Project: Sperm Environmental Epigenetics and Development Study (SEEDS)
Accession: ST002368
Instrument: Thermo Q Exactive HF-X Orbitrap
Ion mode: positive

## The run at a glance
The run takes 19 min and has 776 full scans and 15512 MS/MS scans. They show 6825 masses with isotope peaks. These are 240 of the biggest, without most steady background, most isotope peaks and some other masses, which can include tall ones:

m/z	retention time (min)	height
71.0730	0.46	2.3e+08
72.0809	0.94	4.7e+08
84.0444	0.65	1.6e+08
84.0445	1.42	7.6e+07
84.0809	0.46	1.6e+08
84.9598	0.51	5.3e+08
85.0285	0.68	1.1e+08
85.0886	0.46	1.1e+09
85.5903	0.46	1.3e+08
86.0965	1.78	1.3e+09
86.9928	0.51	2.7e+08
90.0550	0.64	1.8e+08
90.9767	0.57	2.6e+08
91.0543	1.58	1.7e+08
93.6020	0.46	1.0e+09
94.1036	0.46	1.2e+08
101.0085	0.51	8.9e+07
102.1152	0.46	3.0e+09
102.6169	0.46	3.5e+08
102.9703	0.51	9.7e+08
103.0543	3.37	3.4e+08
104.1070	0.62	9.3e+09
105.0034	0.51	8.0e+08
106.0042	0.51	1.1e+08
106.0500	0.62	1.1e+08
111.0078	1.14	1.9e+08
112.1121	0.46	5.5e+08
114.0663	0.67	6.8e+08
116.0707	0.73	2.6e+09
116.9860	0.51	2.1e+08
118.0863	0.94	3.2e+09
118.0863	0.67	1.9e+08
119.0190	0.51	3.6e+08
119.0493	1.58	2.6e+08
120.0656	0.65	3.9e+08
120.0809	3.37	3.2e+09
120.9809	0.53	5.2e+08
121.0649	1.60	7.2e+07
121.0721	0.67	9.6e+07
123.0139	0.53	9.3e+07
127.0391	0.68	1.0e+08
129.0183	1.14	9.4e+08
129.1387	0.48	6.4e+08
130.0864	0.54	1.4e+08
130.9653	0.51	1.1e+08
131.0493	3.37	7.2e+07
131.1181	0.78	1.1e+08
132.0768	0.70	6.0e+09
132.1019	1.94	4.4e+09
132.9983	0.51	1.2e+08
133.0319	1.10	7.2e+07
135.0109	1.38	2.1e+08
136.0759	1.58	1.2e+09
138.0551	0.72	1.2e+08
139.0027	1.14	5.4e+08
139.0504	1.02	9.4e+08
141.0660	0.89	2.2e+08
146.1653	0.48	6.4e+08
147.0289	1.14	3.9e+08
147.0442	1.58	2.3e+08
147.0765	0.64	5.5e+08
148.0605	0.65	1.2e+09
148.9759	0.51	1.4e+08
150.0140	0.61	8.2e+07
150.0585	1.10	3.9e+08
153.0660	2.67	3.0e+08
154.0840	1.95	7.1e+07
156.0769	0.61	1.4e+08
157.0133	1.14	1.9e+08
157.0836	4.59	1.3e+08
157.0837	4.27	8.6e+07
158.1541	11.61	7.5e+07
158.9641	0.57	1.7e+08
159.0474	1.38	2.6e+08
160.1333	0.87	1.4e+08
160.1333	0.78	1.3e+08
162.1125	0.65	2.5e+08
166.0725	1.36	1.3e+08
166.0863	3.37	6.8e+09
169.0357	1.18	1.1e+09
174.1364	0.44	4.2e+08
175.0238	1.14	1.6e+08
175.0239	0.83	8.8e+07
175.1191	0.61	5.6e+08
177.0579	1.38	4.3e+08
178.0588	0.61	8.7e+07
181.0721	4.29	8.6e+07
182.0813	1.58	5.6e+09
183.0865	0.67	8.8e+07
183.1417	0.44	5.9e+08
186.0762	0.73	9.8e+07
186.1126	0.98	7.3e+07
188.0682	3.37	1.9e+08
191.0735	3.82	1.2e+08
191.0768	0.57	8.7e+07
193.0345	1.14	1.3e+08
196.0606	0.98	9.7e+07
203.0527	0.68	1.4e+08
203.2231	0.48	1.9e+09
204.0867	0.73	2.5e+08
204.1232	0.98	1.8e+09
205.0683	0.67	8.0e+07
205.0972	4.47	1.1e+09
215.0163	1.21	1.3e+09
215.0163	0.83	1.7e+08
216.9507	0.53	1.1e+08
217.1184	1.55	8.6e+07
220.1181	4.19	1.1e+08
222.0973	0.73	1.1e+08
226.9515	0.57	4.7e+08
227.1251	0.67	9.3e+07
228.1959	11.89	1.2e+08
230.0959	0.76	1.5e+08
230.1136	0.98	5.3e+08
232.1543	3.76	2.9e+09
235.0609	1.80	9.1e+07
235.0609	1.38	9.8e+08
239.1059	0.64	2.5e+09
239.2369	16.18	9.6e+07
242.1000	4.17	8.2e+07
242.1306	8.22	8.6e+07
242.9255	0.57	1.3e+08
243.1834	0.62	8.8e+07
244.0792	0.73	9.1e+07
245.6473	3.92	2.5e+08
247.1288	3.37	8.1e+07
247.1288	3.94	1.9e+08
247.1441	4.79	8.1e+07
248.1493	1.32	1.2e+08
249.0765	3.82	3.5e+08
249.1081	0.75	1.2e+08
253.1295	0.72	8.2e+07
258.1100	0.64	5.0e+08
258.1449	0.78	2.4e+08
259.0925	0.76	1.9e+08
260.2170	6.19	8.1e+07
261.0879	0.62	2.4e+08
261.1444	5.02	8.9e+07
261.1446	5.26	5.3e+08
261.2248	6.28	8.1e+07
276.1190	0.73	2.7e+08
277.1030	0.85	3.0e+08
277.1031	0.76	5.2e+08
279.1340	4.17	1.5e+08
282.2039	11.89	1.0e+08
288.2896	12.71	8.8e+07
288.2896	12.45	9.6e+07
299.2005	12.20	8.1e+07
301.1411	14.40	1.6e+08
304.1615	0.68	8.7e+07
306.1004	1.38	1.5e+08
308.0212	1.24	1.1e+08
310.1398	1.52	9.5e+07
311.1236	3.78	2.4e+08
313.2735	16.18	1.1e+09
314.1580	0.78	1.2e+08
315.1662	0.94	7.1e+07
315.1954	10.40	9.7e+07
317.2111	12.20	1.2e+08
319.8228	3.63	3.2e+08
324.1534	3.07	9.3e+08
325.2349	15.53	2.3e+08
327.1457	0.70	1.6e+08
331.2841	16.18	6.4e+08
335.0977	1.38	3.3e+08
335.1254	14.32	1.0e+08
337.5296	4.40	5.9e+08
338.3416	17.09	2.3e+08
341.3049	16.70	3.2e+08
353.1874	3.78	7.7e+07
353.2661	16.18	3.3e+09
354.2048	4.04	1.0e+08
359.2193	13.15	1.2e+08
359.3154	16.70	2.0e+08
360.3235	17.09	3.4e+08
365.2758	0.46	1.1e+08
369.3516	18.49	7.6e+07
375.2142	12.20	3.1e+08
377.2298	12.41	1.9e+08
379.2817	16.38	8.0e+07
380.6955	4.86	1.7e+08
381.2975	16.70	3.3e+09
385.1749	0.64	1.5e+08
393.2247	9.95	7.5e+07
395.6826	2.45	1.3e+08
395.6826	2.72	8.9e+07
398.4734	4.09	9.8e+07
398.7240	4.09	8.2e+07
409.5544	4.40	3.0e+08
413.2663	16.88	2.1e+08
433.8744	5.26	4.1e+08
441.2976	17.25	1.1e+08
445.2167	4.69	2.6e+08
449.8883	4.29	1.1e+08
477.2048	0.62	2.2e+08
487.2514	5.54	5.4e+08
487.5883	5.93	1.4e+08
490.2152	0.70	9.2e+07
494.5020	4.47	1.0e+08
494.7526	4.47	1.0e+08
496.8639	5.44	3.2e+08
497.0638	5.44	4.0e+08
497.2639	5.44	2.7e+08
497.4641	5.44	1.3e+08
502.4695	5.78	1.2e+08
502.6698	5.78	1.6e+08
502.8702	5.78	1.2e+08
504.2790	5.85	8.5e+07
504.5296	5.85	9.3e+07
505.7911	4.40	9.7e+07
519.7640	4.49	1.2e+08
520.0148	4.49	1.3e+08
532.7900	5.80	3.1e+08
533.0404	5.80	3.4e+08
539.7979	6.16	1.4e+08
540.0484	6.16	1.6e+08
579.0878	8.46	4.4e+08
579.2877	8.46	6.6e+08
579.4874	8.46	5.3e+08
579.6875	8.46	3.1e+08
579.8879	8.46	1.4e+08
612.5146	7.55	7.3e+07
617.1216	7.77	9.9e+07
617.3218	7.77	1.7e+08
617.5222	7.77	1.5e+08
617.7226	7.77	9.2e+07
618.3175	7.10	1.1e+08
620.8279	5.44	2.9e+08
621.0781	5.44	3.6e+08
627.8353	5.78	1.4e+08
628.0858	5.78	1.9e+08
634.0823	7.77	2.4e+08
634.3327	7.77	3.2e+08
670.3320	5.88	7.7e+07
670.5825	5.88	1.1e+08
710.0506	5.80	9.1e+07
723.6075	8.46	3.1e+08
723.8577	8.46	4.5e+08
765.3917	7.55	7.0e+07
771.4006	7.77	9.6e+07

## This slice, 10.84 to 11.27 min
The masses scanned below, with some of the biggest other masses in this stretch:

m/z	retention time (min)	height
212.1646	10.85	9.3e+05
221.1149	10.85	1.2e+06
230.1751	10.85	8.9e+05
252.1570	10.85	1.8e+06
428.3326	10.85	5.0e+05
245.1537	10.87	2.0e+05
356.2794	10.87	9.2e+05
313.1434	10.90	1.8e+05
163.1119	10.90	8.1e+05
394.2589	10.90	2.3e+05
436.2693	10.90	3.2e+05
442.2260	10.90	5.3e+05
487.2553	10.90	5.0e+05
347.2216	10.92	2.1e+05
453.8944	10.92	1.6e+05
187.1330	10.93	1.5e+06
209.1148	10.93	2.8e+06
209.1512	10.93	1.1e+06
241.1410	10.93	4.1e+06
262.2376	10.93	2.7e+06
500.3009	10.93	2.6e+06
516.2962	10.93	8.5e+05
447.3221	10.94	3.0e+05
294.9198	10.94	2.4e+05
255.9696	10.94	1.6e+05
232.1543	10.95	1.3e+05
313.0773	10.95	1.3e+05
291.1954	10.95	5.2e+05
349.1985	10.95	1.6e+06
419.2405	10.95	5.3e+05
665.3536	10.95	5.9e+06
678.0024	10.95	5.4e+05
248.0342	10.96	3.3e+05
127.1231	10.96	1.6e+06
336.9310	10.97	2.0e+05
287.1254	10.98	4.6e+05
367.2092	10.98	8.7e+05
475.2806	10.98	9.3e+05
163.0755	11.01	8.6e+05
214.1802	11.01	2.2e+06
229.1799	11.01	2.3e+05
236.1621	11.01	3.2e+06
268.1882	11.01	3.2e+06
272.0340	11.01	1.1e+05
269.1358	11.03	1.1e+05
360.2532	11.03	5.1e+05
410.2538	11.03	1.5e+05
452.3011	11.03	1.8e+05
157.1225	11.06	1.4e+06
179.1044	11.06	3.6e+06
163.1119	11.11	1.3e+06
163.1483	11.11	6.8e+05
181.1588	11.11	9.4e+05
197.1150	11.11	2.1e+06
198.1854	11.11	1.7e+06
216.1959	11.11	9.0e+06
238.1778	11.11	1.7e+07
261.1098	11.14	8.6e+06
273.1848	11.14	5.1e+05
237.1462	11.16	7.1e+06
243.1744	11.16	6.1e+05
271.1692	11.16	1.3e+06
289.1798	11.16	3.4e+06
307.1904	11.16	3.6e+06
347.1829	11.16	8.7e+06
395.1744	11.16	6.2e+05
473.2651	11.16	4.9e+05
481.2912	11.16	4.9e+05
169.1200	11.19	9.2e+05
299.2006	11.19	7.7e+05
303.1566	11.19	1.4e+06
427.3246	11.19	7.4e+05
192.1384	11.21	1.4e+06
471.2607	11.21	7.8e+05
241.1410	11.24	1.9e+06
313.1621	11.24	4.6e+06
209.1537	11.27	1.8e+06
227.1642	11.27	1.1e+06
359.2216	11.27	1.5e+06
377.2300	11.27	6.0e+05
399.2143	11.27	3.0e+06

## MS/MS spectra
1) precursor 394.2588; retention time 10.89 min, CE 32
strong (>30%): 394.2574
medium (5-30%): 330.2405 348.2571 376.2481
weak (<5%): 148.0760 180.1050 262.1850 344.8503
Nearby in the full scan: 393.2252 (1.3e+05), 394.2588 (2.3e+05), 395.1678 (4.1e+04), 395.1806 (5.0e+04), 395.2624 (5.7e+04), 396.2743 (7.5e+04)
Ion C22H36NO5+, likely [M+H]+ of C22H35NO5; structure open. Estimated probability 0.90.
Fragment ions:
394.2574 precursor
376.2481 C22H34NO4+
148.0760 C9H10NO+

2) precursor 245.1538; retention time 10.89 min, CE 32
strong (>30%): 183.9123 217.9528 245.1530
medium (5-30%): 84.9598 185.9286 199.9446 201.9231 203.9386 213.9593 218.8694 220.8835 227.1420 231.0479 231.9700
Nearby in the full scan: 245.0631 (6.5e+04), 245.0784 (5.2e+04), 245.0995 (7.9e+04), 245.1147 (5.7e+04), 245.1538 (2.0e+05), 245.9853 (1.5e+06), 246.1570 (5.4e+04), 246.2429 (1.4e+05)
Composition C16H21O2+; not identified further. A better scan would help confirm this. Much of the strong signal is not assigned to this ion. The spectrum may be mixed.

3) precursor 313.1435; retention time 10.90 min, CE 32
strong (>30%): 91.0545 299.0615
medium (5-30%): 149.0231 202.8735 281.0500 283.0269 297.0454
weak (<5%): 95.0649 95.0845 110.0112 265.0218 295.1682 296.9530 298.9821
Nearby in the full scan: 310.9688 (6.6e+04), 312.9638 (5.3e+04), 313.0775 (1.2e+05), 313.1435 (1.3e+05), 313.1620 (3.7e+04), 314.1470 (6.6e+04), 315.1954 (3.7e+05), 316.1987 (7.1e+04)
Low-mass fragments fit 149.0231 C8H5O3+, 91.0545 C7H7+. Possible markers: 149.0231 (phthalate), 91.0545 (benzyl or tropylium). The spectrum may be mixed.

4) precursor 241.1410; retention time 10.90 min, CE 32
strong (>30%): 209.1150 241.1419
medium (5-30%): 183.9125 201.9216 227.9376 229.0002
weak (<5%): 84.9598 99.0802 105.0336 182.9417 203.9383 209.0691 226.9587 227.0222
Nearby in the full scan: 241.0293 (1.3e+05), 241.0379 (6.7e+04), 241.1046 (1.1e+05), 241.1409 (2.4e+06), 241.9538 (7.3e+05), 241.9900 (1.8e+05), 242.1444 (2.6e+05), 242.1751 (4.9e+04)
Best ion formula, uncertain: C11H22NaO4+. A better scan would help confirm this. Estimated probability 0.79.
Fragment ions:
241.1419 precursor
209.1150 C10H18NaO3+

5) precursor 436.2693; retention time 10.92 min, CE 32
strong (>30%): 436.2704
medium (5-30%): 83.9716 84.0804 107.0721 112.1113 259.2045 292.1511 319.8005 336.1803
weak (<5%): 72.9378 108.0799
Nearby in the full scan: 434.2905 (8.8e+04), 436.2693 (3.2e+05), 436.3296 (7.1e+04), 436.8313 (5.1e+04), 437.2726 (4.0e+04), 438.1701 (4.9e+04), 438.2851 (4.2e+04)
Best ion formula, uncertain: C24H38NO6+. A better scan would help confirm this.

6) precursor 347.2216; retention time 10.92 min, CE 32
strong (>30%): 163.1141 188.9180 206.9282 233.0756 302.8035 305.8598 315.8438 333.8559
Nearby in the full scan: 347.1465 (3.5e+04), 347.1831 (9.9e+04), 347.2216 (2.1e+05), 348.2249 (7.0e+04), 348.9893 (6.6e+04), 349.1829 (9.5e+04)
Composition C21H31O4+; not identified further. A better scan would help confirm this.

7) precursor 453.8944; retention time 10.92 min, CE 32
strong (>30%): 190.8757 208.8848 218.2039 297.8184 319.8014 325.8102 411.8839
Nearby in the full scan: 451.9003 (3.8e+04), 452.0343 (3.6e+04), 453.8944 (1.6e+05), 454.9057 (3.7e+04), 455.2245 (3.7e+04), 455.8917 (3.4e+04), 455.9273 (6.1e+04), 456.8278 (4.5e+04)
Likely inorganic or metal-containing ion. Estimated probability 0.80.

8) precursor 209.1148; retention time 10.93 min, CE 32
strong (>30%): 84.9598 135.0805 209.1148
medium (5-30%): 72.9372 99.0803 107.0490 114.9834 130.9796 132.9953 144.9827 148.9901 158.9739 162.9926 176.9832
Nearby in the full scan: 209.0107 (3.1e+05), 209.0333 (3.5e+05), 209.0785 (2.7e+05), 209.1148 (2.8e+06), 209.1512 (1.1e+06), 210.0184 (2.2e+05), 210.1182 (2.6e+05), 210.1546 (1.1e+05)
Composition C10H18NaO3+; not identified further. This ion alone may not settle the call.

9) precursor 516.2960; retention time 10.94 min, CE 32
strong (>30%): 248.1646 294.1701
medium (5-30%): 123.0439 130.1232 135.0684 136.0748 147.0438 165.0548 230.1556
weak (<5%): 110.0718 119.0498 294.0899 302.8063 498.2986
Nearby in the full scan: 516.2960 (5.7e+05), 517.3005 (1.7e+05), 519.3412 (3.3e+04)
Best ion formula, uncertain: C29H42NO7+. A better scan would help confirm this. Estimated probability 0.78.
Possible structures for C29H41NO7 [M+H]+ (probability):
CCC(C)C(C(=O)O)N1Cc2c(cc(O)c3c2OC2(C3)C(C)CCC3C(C)(C)C(O)C(O)CC32C)C1=O: 29%
other: 71%
Fragment ions:
294.1701 C16H24NO4+
248.1646 C15H22NO2+
165.0548 C9H9O3+
147.0438 C9H7O2+
130.1232 C7H16NO+
123.0439 C7H7O2+

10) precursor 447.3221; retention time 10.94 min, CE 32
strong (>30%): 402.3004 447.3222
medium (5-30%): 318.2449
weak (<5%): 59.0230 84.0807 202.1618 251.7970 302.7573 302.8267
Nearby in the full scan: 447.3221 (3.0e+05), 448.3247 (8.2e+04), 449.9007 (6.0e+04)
Losses from the precursor: CH3NO to 402.3004. Low-mass fragments fit 84.0807 C5H10N+. Possible markers: 84.0807 (lysine or pipecolate immonium). Tentative formulas, best first: C26H43N2O4+, score 0.46.

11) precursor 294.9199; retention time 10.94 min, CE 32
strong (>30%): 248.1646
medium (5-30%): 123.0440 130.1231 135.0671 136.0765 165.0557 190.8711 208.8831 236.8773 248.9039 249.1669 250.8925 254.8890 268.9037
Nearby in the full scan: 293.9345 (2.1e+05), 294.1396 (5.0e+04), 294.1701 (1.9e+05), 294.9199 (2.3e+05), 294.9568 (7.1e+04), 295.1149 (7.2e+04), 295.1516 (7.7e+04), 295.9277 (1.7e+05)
Likely inorganic or metal-containing ion. A better scan would help confirm this. Estimated probability 0.78. The spectrum may be mixed.

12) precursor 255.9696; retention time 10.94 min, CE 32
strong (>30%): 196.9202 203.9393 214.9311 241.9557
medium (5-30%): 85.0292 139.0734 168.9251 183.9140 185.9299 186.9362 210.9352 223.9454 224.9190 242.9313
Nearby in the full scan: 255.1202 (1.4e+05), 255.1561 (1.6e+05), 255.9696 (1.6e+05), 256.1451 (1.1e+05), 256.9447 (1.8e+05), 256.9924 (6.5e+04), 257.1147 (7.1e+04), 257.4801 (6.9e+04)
Likely inorganic or metal-containing ion. Estimated probability 0.80. The spectrum may be mixed.

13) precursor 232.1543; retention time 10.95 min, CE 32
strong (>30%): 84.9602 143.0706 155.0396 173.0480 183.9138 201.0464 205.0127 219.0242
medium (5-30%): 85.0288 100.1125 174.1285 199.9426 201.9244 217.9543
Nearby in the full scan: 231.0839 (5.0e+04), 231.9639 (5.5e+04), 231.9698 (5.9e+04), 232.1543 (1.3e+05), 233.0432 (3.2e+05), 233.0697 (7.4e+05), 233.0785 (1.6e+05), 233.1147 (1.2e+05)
Losses from the precursor: C5H8O4 to 100.1125. Low-mass fragments fit 143.0706 C7H11O3+, 100.1125 C6H14N+, 85.0288 C4H5O2+.

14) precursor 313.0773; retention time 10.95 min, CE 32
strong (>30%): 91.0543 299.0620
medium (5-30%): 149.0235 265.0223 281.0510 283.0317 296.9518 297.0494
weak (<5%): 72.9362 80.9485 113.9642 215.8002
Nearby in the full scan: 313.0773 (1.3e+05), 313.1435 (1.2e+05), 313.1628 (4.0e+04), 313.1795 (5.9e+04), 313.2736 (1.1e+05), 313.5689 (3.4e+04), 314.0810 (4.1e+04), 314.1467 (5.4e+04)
Low-mass fragments fit 91.0543 C7H7+. Possible markers: 91.0543 (benzyl or tropylium). The spectrum may be mixed.

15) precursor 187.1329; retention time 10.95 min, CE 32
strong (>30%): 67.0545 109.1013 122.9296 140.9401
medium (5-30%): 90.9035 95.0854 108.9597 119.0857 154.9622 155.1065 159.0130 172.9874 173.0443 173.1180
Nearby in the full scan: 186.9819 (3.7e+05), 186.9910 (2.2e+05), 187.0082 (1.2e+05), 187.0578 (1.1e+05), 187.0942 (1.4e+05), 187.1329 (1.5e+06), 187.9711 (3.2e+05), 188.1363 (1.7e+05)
Ion C10H19O3+, likely [M+H]+ of C10H18O3; structure open. Estimated probability 0.94.
Possible structures for C10H18O3 [M+H]+ (probability):
Methyl 9-oxononanoate, COC(=O)CCCCCCCC=O: 18%
methyl 8-oxononanoate, COC(=O)CCCCCCC(C)=O: 7%
other: 75%
Fragment ions:
173.1180 C9H17O3+
155.1065 C9H15O2+
119.0857 C9H11+
109.1013 C8H13+
95.0854 C7H11+
67.0545 C5H7+

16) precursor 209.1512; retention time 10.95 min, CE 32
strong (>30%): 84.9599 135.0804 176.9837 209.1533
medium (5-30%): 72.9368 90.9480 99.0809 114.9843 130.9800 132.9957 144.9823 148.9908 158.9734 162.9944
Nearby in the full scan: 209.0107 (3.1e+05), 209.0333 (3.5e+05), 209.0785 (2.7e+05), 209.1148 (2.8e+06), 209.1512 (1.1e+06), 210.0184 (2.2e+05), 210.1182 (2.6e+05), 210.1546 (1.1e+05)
Low-mass fragments fit 135.0804 C9H11O+, 99.0809 C6H11O+. The spectrum may be mixed.

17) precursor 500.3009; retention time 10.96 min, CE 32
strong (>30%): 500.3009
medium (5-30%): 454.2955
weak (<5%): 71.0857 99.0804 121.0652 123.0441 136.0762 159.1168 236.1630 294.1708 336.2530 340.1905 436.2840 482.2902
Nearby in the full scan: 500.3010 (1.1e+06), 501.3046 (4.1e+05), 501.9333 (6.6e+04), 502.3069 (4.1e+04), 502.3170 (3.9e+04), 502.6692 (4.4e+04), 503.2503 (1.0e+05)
Ion C29H42NO6+, likely [M+H]+ of C29H41NO6; structure open. Estimated probability 0.96.
Fragment ions:
500.3009 precursor
482.2902 C29H40NO5+
454.2955 C28H40NO4+
436.2840 C28H38NO3+
340.1905 C21H26NO3+
336.2530 C20H34NO3+
294.1708 C16H24NO4+
159.1168 C12H15+
136.0762 C8H10NO+
123.0441 C7H7O2+
121.0652 C8H9O+
99.0804 C6H11O+
71.0857 C5H11+

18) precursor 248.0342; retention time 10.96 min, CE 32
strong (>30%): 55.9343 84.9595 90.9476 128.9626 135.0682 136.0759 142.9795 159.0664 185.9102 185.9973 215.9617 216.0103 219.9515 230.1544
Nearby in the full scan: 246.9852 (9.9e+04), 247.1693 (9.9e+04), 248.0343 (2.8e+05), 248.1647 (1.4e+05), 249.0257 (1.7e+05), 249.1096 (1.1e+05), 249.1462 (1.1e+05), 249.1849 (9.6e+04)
Likely inorganic or metal-containing ion. Estimated probability 0.80.

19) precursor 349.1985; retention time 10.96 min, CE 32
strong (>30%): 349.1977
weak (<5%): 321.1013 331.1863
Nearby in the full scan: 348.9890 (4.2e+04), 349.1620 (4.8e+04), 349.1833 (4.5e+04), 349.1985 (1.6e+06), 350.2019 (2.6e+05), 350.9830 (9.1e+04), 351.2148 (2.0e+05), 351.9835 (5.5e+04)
Best ion formula, uncertain: C18H30NaO5+. A better scan would help confirm this.

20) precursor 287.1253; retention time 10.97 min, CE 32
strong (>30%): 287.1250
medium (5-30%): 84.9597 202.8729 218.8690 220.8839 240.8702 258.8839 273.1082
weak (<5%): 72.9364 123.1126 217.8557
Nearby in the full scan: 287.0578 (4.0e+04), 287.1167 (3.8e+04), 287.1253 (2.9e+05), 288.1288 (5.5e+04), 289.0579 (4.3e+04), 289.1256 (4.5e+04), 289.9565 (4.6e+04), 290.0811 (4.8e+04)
Composition C15H20NaO4+; not identified further. This ion alone may not settle the call.

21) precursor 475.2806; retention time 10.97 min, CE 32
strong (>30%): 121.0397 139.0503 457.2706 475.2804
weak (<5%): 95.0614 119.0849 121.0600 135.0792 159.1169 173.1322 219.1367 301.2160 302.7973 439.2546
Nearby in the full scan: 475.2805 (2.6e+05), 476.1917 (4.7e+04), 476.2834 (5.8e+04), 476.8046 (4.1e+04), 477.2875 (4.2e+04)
Best ion formula, uncertain: C26H39N2O6+. Estimated probability 0.55.
Fragment ions:
475.2804 precursor
457.2706 C26H37N2O5+
301.2160 C20H29O2+
159.1169 C12H15+
139.0503 C6H7N2O2+
121.0397 C6H5N2O+

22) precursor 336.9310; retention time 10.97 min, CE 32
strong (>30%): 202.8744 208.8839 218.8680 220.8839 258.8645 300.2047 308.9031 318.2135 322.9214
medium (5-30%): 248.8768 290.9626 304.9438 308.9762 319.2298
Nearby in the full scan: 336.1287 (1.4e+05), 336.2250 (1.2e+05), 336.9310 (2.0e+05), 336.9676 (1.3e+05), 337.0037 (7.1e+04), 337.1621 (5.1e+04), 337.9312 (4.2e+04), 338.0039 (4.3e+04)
Likely inorganic or metal-containing ion. Estimated probability 0.80. The spectrum may be mixed.

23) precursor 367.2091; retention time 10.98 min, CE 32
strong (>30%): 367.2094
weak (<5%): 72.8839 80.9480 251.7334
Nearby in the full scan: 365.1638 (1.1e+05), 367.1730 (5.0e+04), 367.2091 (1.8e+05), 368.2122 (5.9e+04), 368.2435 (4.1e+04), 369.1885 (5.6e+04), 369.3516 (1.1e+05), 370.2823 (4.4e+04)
Best ion formula, uncertain: C18H32NaO6+. A better scan would help confirm this.

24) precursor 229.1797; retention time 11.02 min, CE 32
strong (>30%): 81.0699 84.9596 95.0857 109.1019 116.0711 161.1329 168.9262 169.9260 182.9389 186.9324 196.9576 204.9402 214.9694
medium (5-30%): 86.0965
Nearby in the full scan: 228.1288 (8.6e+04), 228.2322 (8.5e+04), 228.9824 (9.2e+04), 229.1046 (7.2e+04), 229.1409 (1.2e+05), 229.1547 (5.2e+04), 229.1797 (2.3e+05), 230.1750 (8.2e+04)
Low-mass fragments fit 95.0857 C7H11+, 81.0699 C6H9+. The spectrum may be mixed.

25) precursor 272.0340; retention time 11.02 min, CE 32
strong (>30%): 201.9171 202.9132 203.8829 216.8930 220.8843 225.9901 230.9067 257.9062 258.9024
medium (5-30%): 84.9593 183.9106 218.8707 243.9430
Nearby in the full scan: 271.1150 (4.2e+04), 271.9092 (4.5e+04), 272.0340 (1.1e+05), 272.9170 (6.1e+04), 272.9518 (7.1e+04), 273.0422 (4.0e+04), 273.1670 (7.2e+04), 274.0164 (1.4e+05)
Likely inorganic or metal-containing ion. Estimated probability 0.80.

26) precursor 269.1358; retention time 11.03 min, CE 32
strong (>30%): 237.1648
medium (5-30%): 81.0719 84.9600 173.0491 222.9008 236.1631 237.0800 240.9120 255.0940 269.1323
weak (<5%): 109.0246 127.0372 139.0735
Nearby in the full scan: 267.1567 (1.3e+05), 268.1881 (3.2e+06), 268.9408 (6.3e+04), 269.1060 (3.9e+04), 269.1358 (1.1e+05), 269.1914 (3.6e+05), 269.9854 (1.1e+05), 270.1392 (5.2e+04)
Unknown. The spectrum may be mixed.

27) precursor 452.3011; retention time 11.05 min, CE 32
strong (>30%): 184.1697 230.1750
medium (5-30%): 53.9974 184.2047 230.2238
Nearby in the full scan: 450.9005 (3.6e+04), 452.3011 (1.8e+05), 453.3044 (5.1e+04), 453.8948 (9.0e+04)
Tentative formulas, best first: C25H42NO6+, score 0.89. Under C25H42NO6+: assigned ions: 230.1750 C12H24NO3+, 184.1697 C11H22NO+, 53.9974 C2NO+.

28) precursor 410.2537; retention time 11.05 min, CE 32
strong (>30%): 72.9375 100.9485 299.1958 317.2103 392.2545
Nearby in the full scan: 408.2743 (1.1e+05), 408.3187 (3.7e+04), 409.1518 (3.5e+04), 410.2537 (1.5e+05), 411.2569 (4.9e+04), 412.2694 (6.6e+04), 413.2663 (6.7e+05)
Best ion formula, uncertain: C22H36NO6+. Much of the strong signal is not assigned to this ion.

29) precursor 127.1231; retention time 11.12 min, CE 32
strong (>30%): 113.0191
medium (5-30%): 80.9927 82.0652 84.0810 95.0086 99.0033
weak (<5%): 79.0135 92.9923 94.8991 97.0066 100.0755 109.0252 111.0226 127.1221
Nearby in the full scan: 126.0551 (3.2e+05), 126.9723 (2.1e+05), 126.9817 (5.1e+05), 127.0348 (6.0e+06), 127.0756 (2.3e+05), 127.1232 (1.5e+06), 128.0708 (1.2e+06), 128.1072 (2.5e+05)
Low-mass fragments fit 84.0810 C5H10N+, 82.0652 C5H8N+. Possible markers: 84.0810 (lysine or pipecolate immonium). The spectrum may be mixed.

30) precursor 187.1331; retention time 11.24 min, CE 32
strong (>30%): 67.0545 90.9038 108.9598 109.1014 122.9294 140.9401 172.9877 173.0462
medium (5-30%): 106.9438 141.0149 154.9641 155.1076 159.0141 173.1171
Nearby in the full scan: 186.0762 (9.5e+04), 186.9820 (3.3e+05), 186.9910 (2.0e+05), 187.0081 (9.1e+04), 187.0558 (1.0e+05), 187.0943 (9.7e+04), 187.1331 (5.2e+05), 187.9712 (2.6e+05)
Ion C10H19O3+, likely [M+H]+ of C10H18O3; structure open. Much of the strong signal is not assigned to this ion. The spectrum may be mixed.

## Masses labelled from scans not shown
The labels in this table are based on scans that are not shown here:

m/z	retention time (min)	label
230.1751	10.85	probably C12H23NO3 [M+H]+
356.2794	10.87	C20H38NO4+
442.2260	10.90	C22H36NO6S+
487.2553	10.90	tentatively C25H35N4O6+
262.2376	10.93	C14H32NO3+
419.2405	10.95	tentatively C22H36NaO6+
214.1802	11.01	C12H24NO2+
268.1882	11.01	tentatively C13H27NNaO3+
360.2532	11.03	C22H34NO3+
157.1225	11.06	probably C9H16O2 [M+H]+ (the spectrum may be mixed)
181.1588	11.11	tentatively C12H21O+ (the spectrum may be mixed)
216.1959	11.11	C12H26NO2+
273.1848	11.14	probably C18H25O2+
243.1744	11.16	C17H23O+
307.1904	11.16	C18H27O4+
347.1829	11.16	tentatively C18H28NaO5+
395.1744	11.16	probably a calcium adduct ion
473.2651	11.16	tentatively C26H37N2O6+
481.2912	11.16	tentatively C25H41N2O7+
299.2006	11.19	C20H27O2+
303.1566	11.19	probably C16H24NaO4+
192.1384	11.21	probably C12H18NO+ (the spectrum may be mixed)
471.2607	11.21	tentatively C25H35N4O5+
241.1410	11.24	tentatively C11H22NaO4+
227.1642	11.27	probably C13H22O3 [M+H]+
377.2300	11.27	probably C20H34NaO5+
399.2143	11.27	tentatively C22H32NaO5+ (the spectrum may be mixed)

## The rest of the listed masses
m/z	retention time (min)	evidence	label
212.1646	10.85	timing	probably [M+H-H2O]+ of the molecule that gives 230.1751 (C12H23NO3)
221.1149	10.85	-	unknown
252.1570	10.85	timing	probably [M+Na]+ of the molecule that gives 230.1751 (C12H23NO3)
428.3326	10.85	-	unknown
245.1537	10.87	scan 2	probably C16H21O2+ (the spectrum may be mixed)
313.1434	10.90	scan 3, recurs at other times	unknown (perhaps background, or a peak's tail)
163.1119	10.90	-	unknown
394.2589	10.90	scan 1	probably C22H35NO5 [M+H]+
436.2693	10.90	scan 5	tentatively C24H38NO6+
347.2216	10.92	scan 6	probably C21H31O4+
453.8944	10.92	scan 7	probably an inorganic or metal-containing ion
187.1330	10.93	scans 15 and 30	probably C10H18O3 [M+H]+
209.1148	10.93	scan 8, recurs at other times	probably C10H18NaO3+ (perhaps background, or a peak's tail)
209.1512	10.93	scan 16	unknown
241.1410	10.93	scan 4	tentatively C11H22NaO4+
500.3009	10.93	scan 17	probably C29H41NO6 [M+H]+
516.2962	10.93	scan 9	tentatively C29H42NO7+
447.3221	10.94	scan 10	unknown
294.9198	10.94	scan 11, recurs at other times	probably an inorganic or metal-containing ion (perhaps background, or a peak's tail)
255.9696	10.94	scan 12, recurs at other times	probably an inorganic or metal-containing ion (perhaps background, or a peak's tail)
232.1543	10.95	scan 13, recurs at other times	unknown (perhaps background, or a peak's tail)
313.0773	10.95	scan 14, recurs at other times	unknown (perhaps background, or a peak's tail)
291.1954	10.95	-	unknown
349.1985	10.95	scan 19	tentatively C18H30NaO5+
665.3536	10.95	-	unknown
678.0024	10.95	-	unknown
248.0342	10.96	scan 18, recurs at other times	probably an inorganic or metal-containing ion (perhaps background, or a peak's tail)
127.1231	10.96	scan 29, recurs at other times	unknown (perhaps background, or a peak's tail)
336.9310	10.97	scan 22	probably an inorganic or metal-containing ion
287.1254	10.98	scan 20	probably C15H20NaO4+
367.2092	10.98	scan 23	tentatively C18H32NaO6+
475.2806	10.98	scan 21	tentatively C26H39N2O6+
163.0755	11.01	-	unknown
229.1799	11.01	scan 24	unknown
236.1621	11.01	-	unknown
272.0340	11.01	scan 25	probably an inorganic or metal-containing ion
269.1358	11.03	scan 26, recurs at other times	unknown (perhaps background, or a peak's tail)
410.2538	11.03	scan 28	tentatively C22H36NO6+ (the spectrum may be mixed)
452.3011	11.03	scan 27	unknown
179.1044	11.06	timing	probably [M+Na]+ of the molecule that gives 157.1225 (C9H16O2)
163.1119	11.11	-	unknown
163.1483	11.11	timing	probably [M+H-H2O]+ of the molecule that gives 181.1588 (tentatively C12H20O)
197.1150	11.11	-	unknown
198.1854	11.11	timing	probably [M+H-H2O]+ of the molecule that gives 216.1959 (C12H25NO2)
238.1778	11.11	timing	probably [M+Na]+ of the molecule that gives 216.1959 (C12H25NO2)
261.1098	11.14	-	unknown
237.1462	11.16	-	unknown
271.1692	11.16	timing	probably [M+H-2H2O]+ of the molecule that gives 307.1904 (C18H26O4)
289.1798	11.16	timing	probably [M+H-H2O]+ of the molecule that gives 307.1904 (C18H26O4)
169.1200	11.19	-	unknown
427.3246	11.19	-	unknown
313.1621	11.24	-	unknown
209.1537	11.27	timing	probably [M+H-H2O]+ of the molecule that gives 227.1642 (C13H22O3)
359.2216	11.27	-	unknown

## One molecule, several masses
- At 10.85 min, 3 masses probably come from one molecule, C12H23NO3: 230.1751 [M+H]+, 252.1570 [M+Na]+ and 212.1646 [M+H-H2O]+.
- At 11.06 min, 2 masses probably come from one molecule, C9H16O2: 157.1225 [M+H]+ and 179.1044 [M+Na]+.
- At 11.11 min, 3 masses probably come from one molecule, C12H25NO2: 216.1959 [M+H]+, 238.1778 [M+Na]+ and 198.1854 [M+H-H2O]+.
- At 11.11 min, 2 masses probably come from one molecule, C12H20O: 181.1588 [M+H]+ and 163.1483 [M+H-H2O]+.
- At 11.16 min, 3 masses probably come from one molecule, C18H26O4: 307.1904 [M+H]+, 289.1798 [M+H-H2O]+ and 271.1692 [M+H-2H2O]+.
- At 11.27 min, 2 masses probably come from one molecule, C13H22O3: 227.1642 [M+H]+ and 209.1537 [M+H-H2O]+.